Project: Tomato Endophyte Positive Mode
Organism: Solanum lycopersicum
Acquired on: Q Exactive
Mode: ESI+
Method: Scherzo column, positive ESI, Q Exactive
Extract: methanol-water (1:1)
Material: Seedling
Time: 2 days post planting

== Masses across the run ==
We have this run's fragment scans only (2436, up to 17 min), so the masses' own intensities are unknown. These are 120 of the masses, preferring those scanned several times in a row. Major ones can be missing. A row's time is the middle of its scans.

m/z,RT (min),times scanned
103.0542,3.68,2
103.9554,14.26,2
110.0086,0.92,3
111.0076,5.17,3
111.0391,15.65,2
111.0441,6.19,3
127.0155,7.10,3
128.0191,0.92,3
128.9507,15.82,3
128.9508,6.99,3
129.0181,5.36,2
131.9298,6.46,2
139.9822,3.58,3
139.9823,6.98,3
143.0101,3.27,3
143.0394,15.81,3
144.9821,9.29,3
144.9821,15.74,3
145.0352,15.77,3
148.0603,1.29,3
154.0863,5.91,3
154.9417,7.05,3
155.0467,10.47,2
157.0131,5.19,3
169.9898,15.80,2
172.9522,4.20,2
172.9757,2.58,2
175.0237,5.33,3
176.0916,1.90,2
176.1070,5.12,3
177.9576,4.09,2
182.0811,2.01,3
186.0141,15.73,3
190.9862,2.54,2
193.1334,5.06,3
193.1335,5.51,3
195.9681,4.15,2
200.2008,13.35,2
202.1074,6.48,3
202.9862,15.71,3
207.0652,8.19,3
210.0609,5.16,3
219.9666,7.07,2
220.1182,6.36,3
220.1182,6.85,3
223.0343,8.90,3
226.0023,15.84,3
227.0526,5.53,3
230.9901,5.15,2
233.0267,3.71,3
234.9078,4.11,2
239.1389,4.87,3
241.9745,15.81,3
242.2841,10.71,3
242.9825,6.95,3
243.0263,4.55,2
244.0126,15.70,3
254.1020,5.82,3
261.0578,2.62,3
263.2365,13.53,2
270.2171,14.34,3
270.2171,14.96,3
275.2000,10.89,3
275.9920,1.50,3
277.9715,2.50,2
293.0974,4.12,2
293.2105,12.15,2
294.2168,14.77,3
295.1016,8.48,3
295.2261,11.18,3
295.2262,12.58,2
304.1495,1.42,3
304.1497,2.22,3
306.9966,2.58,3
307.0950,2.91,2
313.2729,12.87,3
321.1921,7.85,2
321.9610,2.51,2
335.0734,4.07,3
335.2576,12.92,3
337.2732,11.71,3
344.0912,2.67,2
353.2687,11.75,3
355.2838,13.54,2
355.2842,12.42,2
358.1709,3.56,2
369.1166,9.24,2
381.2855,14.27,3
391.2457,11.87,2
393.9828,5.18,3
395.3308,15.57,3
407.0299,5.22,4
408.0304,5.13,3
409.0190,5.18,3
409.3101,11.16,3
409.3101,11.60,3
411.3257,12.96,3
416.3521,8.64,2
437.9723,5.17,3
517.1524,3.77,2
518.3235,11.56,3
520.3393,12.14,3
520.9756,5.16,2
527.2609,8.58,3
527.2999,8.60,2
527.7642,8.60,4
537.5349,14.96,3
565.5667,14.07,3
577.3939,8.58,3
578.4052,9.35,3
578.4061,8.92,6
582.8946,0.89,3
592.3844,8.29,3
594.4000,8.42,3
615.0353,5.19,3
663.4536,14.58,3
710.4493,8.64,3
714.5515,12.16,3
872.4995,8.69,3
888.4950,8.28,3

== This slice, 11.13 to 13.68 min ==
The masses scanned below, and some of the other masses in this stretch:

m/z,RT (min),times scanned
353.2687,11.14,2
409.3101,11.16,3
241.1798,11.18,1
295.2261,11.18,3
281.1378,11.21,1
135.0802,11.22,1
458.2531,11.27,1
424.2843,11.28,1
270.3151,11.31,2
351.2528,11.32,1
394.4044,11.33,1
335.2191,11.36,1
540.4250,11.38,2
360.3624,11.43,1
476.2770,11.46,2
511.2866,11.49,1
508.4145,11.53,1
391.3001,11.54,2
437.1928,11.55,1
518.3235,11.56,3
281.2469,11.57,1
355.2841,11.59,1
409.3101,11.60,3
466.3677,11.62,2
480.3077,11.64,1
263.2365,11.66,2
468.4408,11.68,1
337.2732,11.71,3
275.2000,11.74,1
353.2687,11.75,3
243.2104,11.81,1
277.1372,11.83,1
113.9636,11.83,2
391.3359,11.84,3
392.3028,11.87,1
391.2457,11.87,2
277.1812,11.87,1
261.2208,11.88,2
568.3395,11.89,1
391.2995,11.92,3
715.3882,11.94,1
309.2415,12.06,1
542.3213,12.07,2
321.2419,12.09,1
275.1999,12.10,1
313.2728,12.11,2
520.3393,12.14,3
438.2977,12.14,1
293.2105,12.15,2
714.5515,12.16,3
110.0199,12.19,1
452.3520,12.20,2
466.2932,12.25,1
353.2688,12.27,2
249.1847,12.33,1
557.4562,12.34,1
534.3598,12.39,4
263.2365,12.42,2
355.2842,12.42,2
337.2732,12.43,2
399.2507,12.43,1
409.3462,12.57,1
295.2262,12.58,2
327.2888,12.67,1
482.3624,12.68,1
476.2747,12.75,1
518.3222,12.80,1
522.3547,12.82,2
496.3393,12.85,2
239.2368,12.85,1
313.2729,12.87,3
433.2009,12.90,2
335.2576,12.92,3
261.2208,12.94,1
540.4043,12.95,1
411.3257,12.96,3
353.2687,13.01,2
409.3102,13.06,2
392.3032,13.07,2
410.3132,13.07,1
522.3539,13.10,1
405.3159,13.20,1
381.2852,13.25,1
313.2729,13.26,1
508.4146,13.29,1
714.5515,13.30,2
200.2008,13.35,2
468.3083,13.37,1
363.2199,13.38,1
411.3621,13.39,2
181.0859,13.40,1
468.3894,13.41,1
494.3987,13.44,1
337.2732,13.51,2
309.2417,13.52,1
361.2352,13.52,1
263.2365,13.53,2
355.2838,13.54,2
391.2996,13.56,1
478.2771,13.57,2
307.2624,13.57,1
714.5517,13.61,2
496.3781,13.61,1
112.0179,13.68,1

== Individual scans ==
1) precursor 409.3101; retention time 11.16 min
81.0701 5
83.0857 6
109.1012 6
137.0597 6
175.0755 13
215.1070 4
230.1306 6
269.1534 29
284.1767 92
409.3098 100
Likely formula C28H40O2 ([M+H]+, ion C28H41O2+). (p = 0.73). Class: Steroids and steroid derivatives.
Fragment ions:
- m/z 409.3098 C28H41O2+ (precursor)
- m/z 284.1767 C19H24O2+•
- m/z 269.1534 C18H21O2+
- m/z 215.1070 C14H15O2+
- m/z 175.0755 C11H11O2+
- m/z 137.0597 C8H9O2+
- m/z 109.1012 C8H13+
- m/z 83.0857 C6H11+
- m/z 81.0701 C6H9+
Chance of each structure for C28H40O2 [M+H]+:
- CC(C)C(C)C=CC(C)C1CCC2=C3C(=O)C=C4CC(=O)CCC4(C)C3CCC21C (in silico) (0.15)
- not listed (0.85)

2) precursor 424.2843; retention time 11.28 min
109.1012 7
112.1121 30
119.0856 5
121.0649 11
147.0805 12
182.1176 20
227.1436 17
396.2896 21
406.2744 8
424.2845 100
Composition C27H38NO3+; not identified further. (p = 1.00).
Fragment ions:
- m/z 424.2845 C27H38NO3+ (precursor)
- m/z 406.2744 C27H36NO2+
- m/z 396.2896 C26H38NO2+
- m/z 227.1436 C16H19O+
- m/z 182.1176 C10H16NO2+
- m/z 147.0805 C10H11O+
- m/z 121.0649 C8H9O+
- m/z 119.0856 C9H11+
- m/z 112.1121 C7H14N+
- m/z 109.1012 C8H13+

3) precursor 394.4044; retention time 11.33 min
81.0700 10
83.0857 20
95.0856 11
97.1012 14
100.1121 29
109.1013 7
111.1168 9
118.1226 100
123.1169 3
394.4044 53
Tentative composition C26H52NO+. (p = 0.72).
Fragment ions:
- m/z 394.4044 C26H52NO+ (precursor)
- m/z 118.1226 C6H16NO+
- m/z 111.1168 C8H15+
- m/z 109.1013 C8H13+
- m/z 100.1121 C6H14N+
- m/z 97.1012 C7H13+
- m/z 95.0856 C7H11+
- m/z 83.0857 C6H11+
- m/z 81.0700 C6H9+

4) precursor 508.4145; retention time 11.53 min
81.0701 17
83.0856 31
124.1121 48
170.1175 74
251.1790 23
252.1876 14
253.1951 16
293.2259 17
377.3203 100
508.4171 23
Ranked ion formulas (unconfirmed): C34H54NO2+, score 0.81. Assuming C34H54NO2+: fragments: 377.3203 C28H41+, 293.2259 C22H29+, 253.1951 C19H25+, 251.1790 C19H23+, 170.1175 C9H16NO2+, 124.1121 C8H14N+, 83.0856 C6H11+, 81.0701 C6H9+.

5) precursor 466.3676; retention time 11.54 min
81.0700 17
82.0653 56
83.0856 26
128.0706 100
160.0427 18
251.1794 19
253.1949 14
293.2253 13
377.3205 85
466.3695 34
Ranked ion formulas (unconfirmed): C31H48NO2+, score 0.76. Assuming C31H48NO2+: fragment formulas: 377.3205 C28H41+, 293.2253 C22H29+, 253.1949 C19H25+, 251.1794 C19H23+, 128.0706 C6H10NO2+, 83.0856 C6H11+, 82.0653 C5H8N+, 81.0700 C6H9+.

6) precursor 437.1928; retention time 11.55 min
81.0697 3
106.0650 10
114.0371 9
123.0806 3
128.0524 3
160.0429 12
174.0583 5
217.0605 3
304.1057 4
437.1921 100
Ranked ion formulas (unconfirmed): C22H33N2O3S2+, score 0.09. Fragments with one fitting formula: 123.0806 C8H11O+, 106.0650 C7H8N+, 81.0697 C6H9+.

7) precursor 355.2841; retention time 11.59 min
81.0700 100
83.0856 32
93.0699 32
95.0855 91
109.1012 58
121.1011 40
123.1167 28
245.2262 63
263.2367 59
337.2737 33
Likely formula C21H38O4 ([M+H]+, ion C21H39O4+). (p = 0.96).
Fragment ions:
- m/z 337.2737 C21H37O3+
- m/z 263.2367 C18H31O+
- m/z 245.2262 C18H29+
- m/z 123.1167 C9H15+
- m/z 121.1011 C9H13+
- m/z 109.1012 C8H13+
- m/z 95.0855 C7H11+
- m/z 93.0699 C7H9+
- m/z 83.0856 C6H11+
- m/z 81.0700 C6H9+

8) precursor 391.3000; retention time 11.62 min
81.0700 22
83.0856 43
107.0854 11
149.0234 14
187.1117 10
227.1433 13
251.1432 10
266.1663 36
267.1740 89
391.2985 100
Tentative composition C28H39O+. (p = 0.53).
Fragment ions:
- m/z 391.2985 C28H39O+ (precursor)
- m/z 267.1740 C19H23O+
- m/z 266.1663 C19H22O+•
- m/z 251.1432 C18H19O+
- m/z 227.1433 C16H19O+
- m/z 187.1117 C13H15O+
- m/z 107.0854 C8H11+
- m/z 83.0856 C6H11+
- m/z 81.0700 C6H9+

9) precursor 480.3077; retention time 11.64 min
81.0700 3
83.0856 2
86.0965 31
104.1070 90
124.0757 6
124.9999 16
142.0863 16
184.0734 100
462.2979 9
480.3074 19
Fragments are those of a lysophosphatidylcholine. Mass fits LPC 15:1, C23H46NO7P, as [M+H]+.
Fragment ions:
- m/z 480.3074 C23H47NO7P+ (precursor)
- m/z 462.2979 C23H45NO6P+
- m/z 184.0734 C5H15NO4P+
- m/z 142.0863 C7H12NO2+
- m/z 124.9999 C2H6O4P+
- m/z 124.0757 C7H10NO+
- m/z 104.1070 C5H14NO+
- m/z 86.0965 C5H12N+

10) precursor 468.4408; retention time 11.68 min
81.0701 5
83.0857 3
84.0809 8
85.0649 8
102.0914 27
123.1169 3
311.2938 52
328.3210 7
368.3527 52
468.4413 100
[M+H]+ of C29H57NO3; probably CCCCCCCCCCCCCCCCCC(=O)OCCN1C(C)(C)CC(O)CC1(C)C or a near isomer. (p = 0.71). Class: Fatty Acyls.
Fragment ions:
- m/z 468.4413 C29H58NO3+ (precursor)
- m/z 368.3527 C23H46NO2+
- m/z 328.3210 C20H42NO2+
- m/z 311.2938 C20H39O2+
- m/z 123.1169 C9H15+
- m/z 102.0914 C5H12NO+
- m/z 85.0649 C5H9O+
- m/z 84.0809 C5H10N+
- m/z 83.0857 C6H11+
- m/z 81.0701 C6H9+

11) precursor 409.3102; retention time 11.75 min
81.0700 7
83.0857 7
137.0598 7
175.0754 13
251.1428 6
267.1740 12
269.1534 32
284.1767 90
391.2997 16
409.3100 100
Likely formula C28H40O2 ([M+H]+, ion C28H41O2+). (p = 0.73). Class: Steroids and steroid derivatives.
Fragment ions:
- m/z 409.3100 C28H41O2+ (precursor)
- m/z 391.2997 C28H39O+
- m/z 284.1767 C19H24O2+•
- m/z 269.1534 C18H21O2+
- m/z 267.1740 C19H23O+
- m/z 251.1428 C18H19O+
- m/z 175.0754 C11H11O2+
- m/z 137.0598 C8H9O2+
- m/z 83.0857 C6H11+
- m/z 81.0700 C6H9+
Chance of each structure for C28H40O2 [M+H]+:
- CC(C)C(C)C=CC(C)C1CCC2=C3C(=O)C=C4CC(=O)CCC4(C)C3CCC21C (in silico) (0.15)
- not listed (0.85)

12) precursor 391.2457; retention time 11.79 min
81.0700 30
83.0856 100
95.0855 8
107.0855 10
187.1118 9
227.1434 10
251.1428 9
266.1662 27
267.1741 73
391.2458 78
Likely formula C21H36O5 ([M+Na]+, ion C21H36NaO5+). A better scan would help confirm this. (p = 0.86).
Fragment ions:
- m/z 391.2458 C21H36NaO5+ (precursor)
- m/z 267.1741 C19H23O+
- m/z 187.1118 C13H15O+
- m/z 107.0855 C8H11+
- m/z 95.0855 C7H11+
- m/z 83.0856 C6H11+
- m/z 81.0700 C6H9+

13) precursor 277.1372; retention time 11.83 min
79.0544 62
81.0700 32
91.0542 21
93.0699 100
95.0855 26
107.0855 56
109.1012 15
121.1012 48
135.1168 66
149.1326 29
Ranked ion formulas (unconfirmed): C15H21N2OS+, score 0.48. Fragments with one fitting formula: 149.1326 C11H17+, 135.1168 C10H15+, 121.1012 C9H13+, 109.1012 C8H13+, 107.0855 C8H11+, 95.0855 C7H11+, 93.0699 C7H9+, 91.0542 C7H7+, 81.0700 C6H9+, 79.0544 C6H7+.

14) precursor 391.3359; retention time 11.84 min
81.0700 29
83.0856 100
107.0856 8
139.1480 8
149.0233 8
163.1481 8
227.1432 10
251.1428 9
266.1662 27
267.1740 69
Tentative composition C29H43+. (p = 0.78).
Fragment ions:
- m/z 163.1481 C12H19+
- m/z 139.1480 C10H19+
- m/z 107.0856 C8H11+
- m/z 83.0856 C6H11+
- m/z 81.0700 C6H9+

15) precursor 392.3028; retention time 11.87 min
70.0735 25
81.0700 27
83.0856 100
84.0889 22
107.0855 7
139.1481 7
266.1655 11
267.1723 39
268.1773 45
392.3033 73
Fragments with one fitting formula: 139.1481 C10H19+, 107.0855 C8H11+, 83.0856 C6H11+, 81.0700 C6H9+.

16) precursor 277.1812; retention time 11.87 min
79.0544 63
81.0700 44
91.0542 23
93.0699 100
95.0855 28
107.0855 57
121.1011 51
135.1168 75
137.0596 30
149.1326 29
Tentative composition C17H25O3+. (p = 0.79).
Fragment ions:
- m/z 149.1326 C11H17+
- m/z 137.0596 C8H9O2+
- m/z 135.1168 C10H15+
- m/z 121.1011 C9H13+
- m/z 107.0855 C8H11+
- m/z 95.0855 C7H11+
- m/z 93.0699 C7H9+
- m/z 91.0542 C7H7+
- m/z 81.0700 C6H9+
- m/z 79.0544 C6H7+

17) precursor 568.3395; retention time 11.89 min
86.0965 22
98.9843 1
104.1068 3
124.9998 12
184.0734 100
[M+H]+ of LPC 22:6, C30H50NO7P (rule-based lipid annotation).
Fragment ions:
- m/z 184.0734 C5H15NO4P+
- m/z 124.9998 C2H6O4P+
- m/z 86.0965 C5H12N+

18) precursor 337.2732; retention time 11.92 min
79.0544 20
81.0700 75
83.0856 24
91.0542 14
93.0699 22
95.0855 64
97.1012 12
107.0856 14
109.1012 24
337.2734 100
A weak lead: MG 18:2, C21H38O4, [M+H-H2O]+. (p = 0.58).
Fragment ions:
- m/z 337.2734 C21H37O3+ (precursor)
- m/z 109.1012 C8H13+
- m/z 107.0856 C8H11+
- m/z 97.1012 C7H13+
- m/z 95.0855 C7H11+
- m/z 93.0699 C7H9+
- m/z 91.0542 C7H7+
- m/z 83.0856 C6H11+
- m/z 81.0700 C6H9+
- m/z 79.0544 C6H7+

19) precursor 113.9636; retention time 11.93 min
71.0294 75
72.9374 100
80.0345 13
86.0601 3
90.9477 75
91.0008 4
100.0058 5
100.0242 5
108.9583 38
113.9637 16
Probably not a sample metabolite as such: iron adduct ion, FeC2H4NO+. (p = 0.97)

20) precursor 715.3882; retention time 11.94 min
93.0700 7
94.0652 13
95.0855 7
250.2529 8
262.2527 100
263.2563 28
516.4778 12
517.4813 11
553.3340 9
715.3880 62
Tentative composition C34H60NaO14+. Some main peaks are unassigned, so the spectrum may be mixed.

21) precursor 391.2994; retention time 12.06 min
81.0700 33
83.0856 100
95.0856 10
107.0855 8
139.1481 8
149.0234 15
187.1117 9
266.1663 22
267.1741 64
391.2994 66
Tentative composition C28H39O+. (p = 0.53).
Fragment ions:
- m/z 391.2994 C28H39O+ (precursor)
- m/z 267.1741 C19H23O+
- m/z 266.1663 C19H22O+•
- m/z 187.1117 C13H15O+
- m/z 139.1481 C10H19+
- m/z 107.0855 C8H11+
- m/z 95.0856 C7H11+
- m/z 83.0856 C6H11+
- m/z 81.0700 C6H9+

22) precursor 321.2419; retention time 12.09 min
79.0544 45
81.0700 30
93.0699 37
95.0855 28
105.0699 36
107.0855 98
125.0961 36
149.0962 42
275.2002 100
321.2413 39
A weak lead: FA 18:4;O ethyl ester, C20H32O3, [M+H]+. (p = 0.69).
Fragment ions:
- m/z 321.2413 C20H33O3+ (precursor)
- m/z 275.2002 C18H27O2+
- m/z 149.0962 C10H13O+
- m/z 125.0961 C8H13O+
- m/z 107.0855 C8H11+
- m/z 105.0699 C8H9+
- m/z 95.0855 C7H11+
- m/z 93.0699 C7H9+
- m/z 81.0700 C6H9+
- m/z 79.0544 C6H7+

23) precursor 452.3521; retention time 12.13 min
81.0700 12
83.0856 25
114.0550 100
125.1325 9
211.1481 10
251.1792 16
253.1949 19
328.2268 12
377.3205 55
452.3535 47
Tentative composition C30H46NO2+. This ion alone may not settle the call. (p = 0.59).
Fragment ions:
- m/z 452.3535 C30H46NO2+ (precursor)
- m/z 377.3205 C28H41+
- m/z 328.2268 C21H30NO2+
- m/z 253.1949 C19H25+
- m/z 251.1792 C19H23+
- m/z 211.1481 C16H19+
- m/z 125.1325 C9H17+
- m/z 114.0550 C5H8NO2+
- m/z 83.0856 C6H11+
- m/z 81.0700 C6H9+

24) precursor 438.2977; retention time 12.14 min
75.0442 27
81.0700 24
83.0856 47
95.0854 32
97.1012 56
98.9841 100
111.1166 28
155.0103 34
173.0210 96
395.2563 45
A weak lead: LPE O-16:1, C21H44NO6P, [M+H]+. (p = 0.61).
Fragment ions:
- m/z 395.2563 C19H40O6P+
- m/z 173.0210 C3H10O6P+
- m/z 155.0103 C3H8O5P+
- m/z 111.1166 C8H15+
- m/z 98.9841 H4O4P+
- m/z 97.1012 C7H13+
- m/z 95.0854 C7H11+
- m/z 83.0856 C6H11+
- m/z 81.0700 C6H9+
- m/z 75.0442 C3H7O2+

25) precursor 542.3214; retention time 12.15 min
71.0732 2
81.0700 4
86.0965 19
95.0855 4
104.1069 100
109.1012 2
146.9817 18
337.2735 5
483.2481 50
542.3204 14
Likely formula C26H50NO7P ([M+Na]+, ion C26H50NNaO7P+). (p = 0.94). Class: Glycerophospholipids.
Fragment ions:
- m/z 542.3204 C26H50NNaO7P+ (precursor)
- m/z 483.2481 C23H41NaO7P+
- m/z 337.2735 C21H37O3+
- m/z 146.9817 C2H5NaO4P+
- m/z 104.1069 C5H14NO+
- m/z 86.0965 C5H12N+
- m/z 81.0700 C6H9+

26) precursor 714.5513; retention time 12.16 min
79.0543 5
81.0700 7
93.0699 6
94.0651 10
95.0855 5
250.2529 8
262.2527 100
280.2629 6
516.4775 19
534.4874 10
A weak lead: HexCer 34:2;O3, C40H75NO9, [M+H]+. (p = 0.62).
Fragment ions:
- m/z 534.4874 C34H64NO3+
- m/z 516.4775 C34H62NO2+
- m/z 280.2629 C18H34NO+
- m/z 262.2527 C18H32N+
- m/z 250.2529 C17H32N+
- m/z 95.0855 C7H11+
- m/z 94.0651 C6H8N+
- m/z 93.0699 C7H9+
- m/z 81.0700 C6H9+
- m/z 79.0543 C6H7+

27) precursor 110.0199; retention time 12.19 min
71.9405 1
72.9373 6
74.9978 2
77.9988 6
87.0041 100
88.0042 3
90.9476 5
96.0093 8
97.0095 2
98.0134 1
Reads as inorganic or metal-containing ion. (p = 0.92)

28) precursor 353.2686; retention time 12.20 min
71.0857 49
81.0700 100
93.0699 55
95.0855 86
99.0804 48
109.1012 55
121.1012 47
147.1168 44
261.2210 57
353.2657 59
A weak lead: MG 18:3, C21H36O4, [M+H]+. (p = 0.54).
Fragment ions:
- m/z 353.2657 C21H37O4+ (precursor)
- m/z 261.2210 C18H29O+
- m/z 147.1168 C11H15+
- m/z 121.1012 C9H13+
- m/z 109.1012 C8H13+
- m/z 99.0804 C6H11O+
- m/z 95.0855 C7H11+
- m/z 93.0699 C7H9+
- m/z 81.0700 C6H9+
- m/z 71.0857 C5H11+

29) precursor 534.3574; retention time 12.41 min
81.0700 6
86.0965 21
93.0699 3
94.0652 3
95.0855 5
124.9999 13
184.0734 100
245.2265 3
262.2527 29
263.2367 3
lysophosphatidylcholine; LPC 19:2; C27H52NO7P; [M+H]+. Double-bond position and branching are not determined.
Fragment ions:
- m/z 262.2527 C18H32N+
- m/z 184.0734 C5H15NO4P+
- m/z 124.9999 C2H6O4P+
- m/z 95.0855 C7H11+
- m/z 86.0965 C5H12N+
- m/z 81.0700 C6H9+

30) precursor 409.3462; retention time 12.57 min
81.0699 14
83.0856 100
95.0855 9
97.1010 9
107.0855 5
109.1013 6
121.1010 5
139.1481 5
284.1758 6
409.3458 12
Composition C29H45O+; not identified further. (p = 0.99). Class: Steroids and steroid derivatives.
Fragment ions:
- m/z 409.3458 C29H45O+ (precursor)
- m/z 139.1481 C10H19+
- m/z 121.1010 C9H13+
- m/z 109.1013 C8H13+
- m/z 107.0855 C8H11+
- m/z 97.1010 C7H13+
- m/z 95.0855 C7H11+
- m/z 83.0856 C6H11+
- m/z 81.0699 C6H9+

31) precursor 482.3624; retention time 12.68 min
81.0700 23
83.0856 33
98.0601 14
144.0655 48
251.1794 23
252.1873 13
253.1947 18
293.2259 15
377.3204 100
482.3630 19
Ranked ion formulas (unconfirmed): C31H48NO3+, score 0.84. Assuming C31H48NO3+: peaks explained: 377.3204 C28H41+, 293.2259 C22H29+, 253.1947 C19H25+, 251.1794 C19H23+, 144.0655 C6H10NO3+, 98.0601 C5H8NO+, 83.0856 C6H11+, 81.0700 C6H9+.

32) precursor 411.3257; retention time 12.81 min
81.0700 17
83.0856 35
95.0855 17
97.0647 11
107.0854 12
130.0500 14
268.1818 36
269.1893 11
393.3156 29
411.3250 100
Composition C28H43O2+; not identified further. (p = 1.00). Class: Steroids and steroid derivatives.
Fragment ions:
- m/z 411.3250 C28H43O2+ (precursor)
- m/z 393.3156 C28H41O+
- m/z 269.1893 C19H25O+
- m/z 268.1818 C19H24O+•
- m/z 107.0854 C8H11+
- m/z 97.0647 C6H9O+
- m/z 95.0855 C7H11+
- m/z 83.0856 C6H11+
- m/z 81.0700 C6H9+

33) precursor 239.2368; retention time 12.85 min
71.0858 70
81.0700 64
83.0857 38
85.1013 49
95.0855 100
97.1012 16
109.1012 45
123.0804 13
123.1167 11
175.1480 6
[M+H-H2O]+ of C16H32O2; a weak lead is Palmitic acid, CCCCCCCCCCCCCCCC(=O)O or something close to it. (p = 0.62). Class: Fatty Acyls.
Fragment ions:
- m/z 123.1167 C9H15+
- m/z 109.1012 C8H13+
- m/z 97.1012 C7H13+
- m/z 95.0855 C7H11+
- m/z 85.1013 C6H13+
- m/z 83.0857 C6H11+
- m/z 81.0700 C6H9+
- m/z 71.0858 C5H11+

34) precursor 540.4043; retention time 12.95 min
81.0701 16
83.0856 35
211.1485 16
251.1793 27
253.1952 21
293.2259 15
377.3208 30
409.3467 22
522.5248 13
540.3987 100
Ranked ion formulas (unconfirmed): C34H54NO4+, score 0.77. Assuming C34H54NO4+: fragments: 409.3467 C29H45O+, 377.3208 C28H41+, 293.2259 C22H29+, 253.1952 C19H25+, 251.1793 C19H23+, 211.1485 C16H19+, 83.0856 C6H11+, 81.0701 C6H9+.

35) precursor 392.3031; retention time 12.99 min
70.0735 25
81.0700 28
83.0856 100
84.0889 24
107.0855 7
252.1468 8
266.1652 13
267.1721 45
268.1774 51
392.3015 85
Fragments with one fitting formula: 107.0855 C8H11+, 83.0856 C6H11+, 81.0700 C6H9+.

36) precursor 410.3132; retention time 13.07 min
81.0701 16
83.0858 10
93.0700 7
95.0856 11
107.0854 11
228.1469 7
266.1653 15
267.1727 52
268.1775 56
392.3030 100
Tentative composition C28H41O2+. The selected precursor is its M+1 isotope peak.

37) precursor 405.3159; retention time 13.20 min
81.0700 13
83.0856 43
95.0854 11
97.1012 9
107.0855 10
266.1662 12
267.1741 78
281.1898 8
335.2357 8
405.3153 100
Ranked ion formulas (unconfirmed): C29H41O+, score 0.70. Assuming C29H41O+: fragments: 335.2357 C24H31O+, 281.1898 C20H25O+, 267.1741 C19H23O+, 107.0855 C8H11+, 97.1012 C7H13+, 95.0854 C7H11+, 83.0856 C6H11+, 81.0700 C6H9+.

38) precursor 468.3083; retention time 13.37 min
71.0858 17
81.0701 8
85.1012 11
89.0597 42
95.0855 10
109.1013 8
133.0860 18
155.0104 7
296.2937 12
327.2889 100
Fragments are those of a lysophosphatidylethanolamine. Mass fits LPE 17:0, C22H46NO7P, as [M+H]+.
Fragment ions:
- m/z 327.2889 C20H39O3+
- m/z 296.2937 C19H38NO+
- m/z 155.0104 C3H8O5P+
- m/z 133.0860 C6H13O3+
- m/z 109.1013 C8H13+
- m/z 95.0855 C7H11+
- m/z 89.0597 C4H9O2+
- m/z 85.1012 C6H13+
- m/z 81.0701 C6H9+
- m/z 71.0858 C5H11+

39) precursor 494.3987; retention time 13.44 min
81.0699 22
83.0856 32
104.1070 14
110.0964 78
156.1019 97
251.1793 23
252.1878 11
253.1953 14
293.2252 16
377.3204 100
Ranked ion formulas (unconfirmed): C33H52NO2+, score 0.85. Assuming C33H52NO2+: assigned product ions: 377.3204 C28H41+, 293.2252 C22H29+, 253.1953 C19H25+, 251.1793 C19H23+, 156.1019 C8H14NO2+, 110.0964 C7H12N+, 104.1070 C5H14NO+, 83.0856 C6H11+, 81.0699 C6H9+.

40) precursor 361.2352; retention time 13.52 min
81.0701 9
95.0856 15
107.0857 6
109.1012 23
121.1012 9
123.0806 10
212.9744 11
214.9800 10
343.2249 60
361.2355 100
Likely formula C20H34O4 ([M+Na]+, ion C20H34NaO4+). This ion alone may not settle the call. (p = 0.80).
Fragment ions:
- m/z 361.2355 C20H34NaO4+ (precursor)
- m/z 343.2249 C20H32NaO3+
- m/z 123.0806 C8H11O+
- m/z 121.1012 C9H13+
- m/z 109.1012 C8H13+
- m/z 107.0857 C8H11+
- m/z 95.0856 C7H11+
- m/z 81.0701 C6H9+

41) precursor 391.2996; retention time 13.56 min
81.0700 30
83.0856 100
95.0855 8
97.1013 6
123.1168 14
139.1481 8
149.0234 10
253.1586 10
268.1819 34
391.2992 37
Ranked ion formulas (unconfirmed): C28H39O+, score 0.77. Assuming C28H39O+: fragment formulas: 253.1586 C18H21O+, 139.1481 C10H19+, 123.1168 C9H15+, 97.1013 C7H13+, 95.0855 C7H11+, 83.0856 C6H11+, 81.0700 C6H9+.

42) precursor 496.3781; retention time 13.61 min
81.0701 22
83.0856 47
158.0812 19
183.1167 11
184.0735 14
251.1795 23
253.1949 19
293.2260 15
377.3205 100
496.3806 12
Tentative composition C32H50NO3+. (p = 0.70).
Fragment ions:
- m/z 496.3806 C32H50NO3+ (precursor)
- m/z 377.3205 C28H41+
- m/z 293.2260 C22H29+
- m/z 253.1949 C19H25+
- m/z 251.1795 C19H23+
- m/z 183.1167 C14H15+
- m/z 158.0812 C7H12NO3+
- m/z 83.0856 C6H11+
- m/z 81.0701 C6H9+

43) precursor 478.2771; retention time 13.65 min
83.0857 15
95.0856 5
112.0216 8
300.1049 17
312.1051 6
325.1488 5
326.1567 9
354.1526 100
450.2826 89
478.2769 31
Losses from the precursor: CO to 450.2826. Fragments with one fitting formula: 83.0857 C6H11+.

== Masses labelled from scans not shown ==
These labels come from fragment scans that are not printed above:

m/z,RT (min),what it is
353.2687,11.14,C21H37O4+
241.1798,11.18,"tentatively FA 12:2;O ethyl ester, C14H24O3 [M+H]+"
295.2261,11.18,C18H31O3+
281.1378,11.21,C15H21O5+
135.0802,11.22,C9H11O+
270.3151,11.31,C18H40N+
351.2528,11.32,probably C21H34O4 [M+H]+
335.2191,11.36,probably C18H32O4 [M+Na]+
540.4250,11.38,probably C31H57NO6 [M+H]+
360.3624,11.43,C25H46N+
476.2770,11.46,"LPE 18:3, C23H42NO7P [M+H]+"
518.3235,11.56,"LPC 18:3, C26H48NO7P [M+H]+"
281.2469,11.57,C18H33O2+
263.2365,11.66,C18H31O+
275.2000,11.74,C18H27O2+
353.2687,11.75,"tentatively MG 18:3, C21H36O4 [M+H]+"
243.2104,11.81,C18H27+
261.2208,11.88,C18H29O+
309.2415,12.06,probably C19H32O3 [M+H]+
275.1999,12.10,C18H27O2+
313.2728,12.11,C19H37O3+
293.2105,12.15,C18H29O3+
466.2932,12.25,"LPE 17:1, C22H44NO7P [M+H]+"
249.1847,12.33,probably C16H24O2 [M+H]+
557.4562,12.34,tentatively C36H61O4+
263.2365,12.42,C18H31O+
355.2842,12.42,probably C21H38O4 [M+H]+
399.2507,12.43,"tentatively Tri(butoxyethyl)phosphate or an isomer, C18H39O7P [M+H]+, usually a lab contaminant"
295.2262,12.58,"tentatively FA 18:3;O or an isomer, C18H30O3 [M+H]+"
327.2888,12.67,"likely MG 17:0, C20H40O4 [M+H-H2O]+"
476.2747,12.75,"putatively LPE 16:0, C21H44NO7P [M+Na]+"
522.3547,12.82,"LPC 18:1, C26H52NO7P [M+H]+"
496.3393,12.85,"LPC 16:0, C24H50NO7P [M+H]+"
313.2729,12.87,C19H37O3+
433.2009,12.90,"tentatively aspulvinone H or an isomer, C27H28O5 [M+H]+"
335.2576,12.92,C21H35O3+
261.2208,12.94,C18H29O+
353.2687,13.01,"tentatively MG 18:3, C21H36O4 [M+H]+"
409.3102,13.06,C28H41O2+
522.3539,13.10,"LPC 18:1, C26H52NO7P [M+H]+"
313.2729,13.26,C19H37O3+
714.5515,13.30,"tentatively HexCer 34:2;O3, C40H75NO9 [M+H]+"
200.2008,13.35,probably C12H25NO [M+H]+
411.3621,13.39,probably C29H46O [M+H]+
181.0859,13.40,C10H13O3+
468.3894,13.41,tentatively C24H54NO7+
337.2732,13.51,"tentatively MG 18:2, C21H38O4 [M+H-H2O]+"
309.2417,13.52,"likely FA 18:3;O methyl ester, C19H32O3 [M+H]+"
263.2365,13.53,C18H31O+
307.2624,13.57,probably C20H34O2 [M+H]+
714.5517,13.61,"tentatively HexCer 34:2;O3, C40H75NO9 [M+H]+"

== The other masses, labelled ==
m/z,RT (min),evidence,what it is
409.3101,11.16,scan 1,probably C28H40O2 [M+H]+
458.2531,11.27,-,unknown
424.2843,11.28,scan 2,C27H38NO3+
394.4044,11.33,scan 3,tentatively C26H52NO+
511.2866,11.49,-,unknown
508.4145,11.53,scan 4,unknown
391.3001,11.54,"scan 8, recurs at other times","tentatively C28H39O+ (perhaps background, or a peak's tail)"
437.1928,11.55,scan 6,unknown
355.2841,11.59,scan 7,probably C21H38O4 [M+H]+
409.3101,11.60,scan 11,probably C28H40O2 [M+H]+
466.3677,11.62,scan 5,unknown
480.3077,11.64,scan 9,"LPC 15:1, C23H46NO7P [M+H]+"
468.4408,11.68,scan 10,"likely CCCCCCCCCCCCCCCCCC(=O)OCCN1C(C)(C)CC(O)CC1(C)C or an isomer, C29H57NO3 [M+H]+, usually a lab contaminant"
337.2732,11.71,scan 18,"tentatively MG 18:2, C21H38O4 [M+H-H2O]+"
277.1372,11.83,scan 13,unknown
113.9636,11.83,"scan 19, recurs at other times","probably an iron adduct ion (perhaps background, or a peak's tail)"
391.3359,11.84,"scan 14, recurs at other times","tentatively C29H43+ (perhaps background, or a peak's tail)"
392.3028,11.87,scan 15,unknown
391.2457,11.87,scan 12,probably C21H36O5 [M+Na]+
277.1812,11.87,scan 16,tentatively C17H25O3+
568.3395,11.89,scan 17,"LPC 22:6, C30H50NO7P [M+H]+"
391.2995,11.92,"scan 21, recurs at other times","tentatively C28H39O+ (perhaps background, or a peak's tail)"
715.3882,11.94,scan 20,tentatively C34H60NaO14+ (the spectrum may be mixed)
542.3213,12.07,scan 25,probably C26H50NO7P [M+Na]+
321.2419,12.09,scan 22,"tentatively FA 18:4;O ethyl ester, C20H32O3 [M+H]+"
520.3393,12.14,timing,probably [M+H]+ of the molecule that gives 542.3213 (C26H50NO7P)
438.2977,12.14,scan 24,"tentatively LPE O-16:1, C21H44NO6P [M+H]+"
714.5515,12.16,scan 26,"tentatively HexCer 34:2;O3, C40H75NO9 [M+H]+"
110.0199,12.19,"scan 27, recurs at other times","probably an inorganic or metal-containing ion (perhaps background, or a peak's tail)"
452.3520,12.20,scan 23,tentatively C30H46NO2+
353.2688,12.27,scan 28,"tentatively MG 18:3, C21H36O4 [M+H]+"
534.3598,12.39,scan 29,"LPC 19:2, C27H52NO7P [M+H]+"
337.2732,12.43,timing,probably [M+H-H2O]+ of the molecule that gives 355.2842 (C21H38O4)
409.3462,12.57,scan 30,C29H45O+
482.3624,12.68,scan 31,unknown
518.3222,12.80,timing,probably [M+Na]+ of the molecule that gives 496.3393 (LPC 16:0)
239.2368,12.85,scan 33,"tentatively Palmitic acid or an isomer, C16H32O2 [M+H-H2O]+"
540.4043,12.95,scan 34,unknown
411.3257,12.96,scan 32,C28H43O2+
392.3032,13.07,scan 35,unknown
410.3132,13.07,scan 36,perhaps an isotope peak of C28H41O2+
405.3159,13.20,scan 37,unknown
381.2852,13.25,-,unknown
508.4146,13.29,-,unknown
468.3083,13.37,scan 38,"LPE 17:0, C22H46NO7P [M+H]+"
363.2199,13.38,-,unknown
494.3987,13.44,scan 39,unknown
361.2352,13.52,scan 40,probably C20H34O4 [M+Na]+
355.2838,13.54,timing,probably [M+H]+ of the molecule that gives 337.2732 (tentatively MG 18:2)
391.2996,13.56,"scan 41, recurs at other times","unknown (perhaps background, or a peak's tail)"
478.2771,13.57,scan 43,unknown
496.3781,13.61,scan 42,tentatively C32H50NO3+
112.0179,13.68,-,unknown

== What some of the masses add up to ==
- At 12.07 min, 2 masses probably come from one molecule, C26H50NO7P: 542.3213 [M+Na]+ and 520.3393 [M+H]+.
- At 12.42 min, 2 masses probably come from one molecule, C21H38O4: 355.2842 [M+H]+ and 337.2732 [M+H-H2O]+.
- At 12.85 min, 2 masses probably come from one molecule, LPC 16:0 (C24H50NO7P): 496.3393 [M+H]+ and 518.3222 [M+Na]+.
- At 13.51 min, 2 masses probably come from one molecule, tentatively MG 18:2 (C21H38O4): 337.2732 [M+H-H2O]+ and 355.2838 [M+H]+.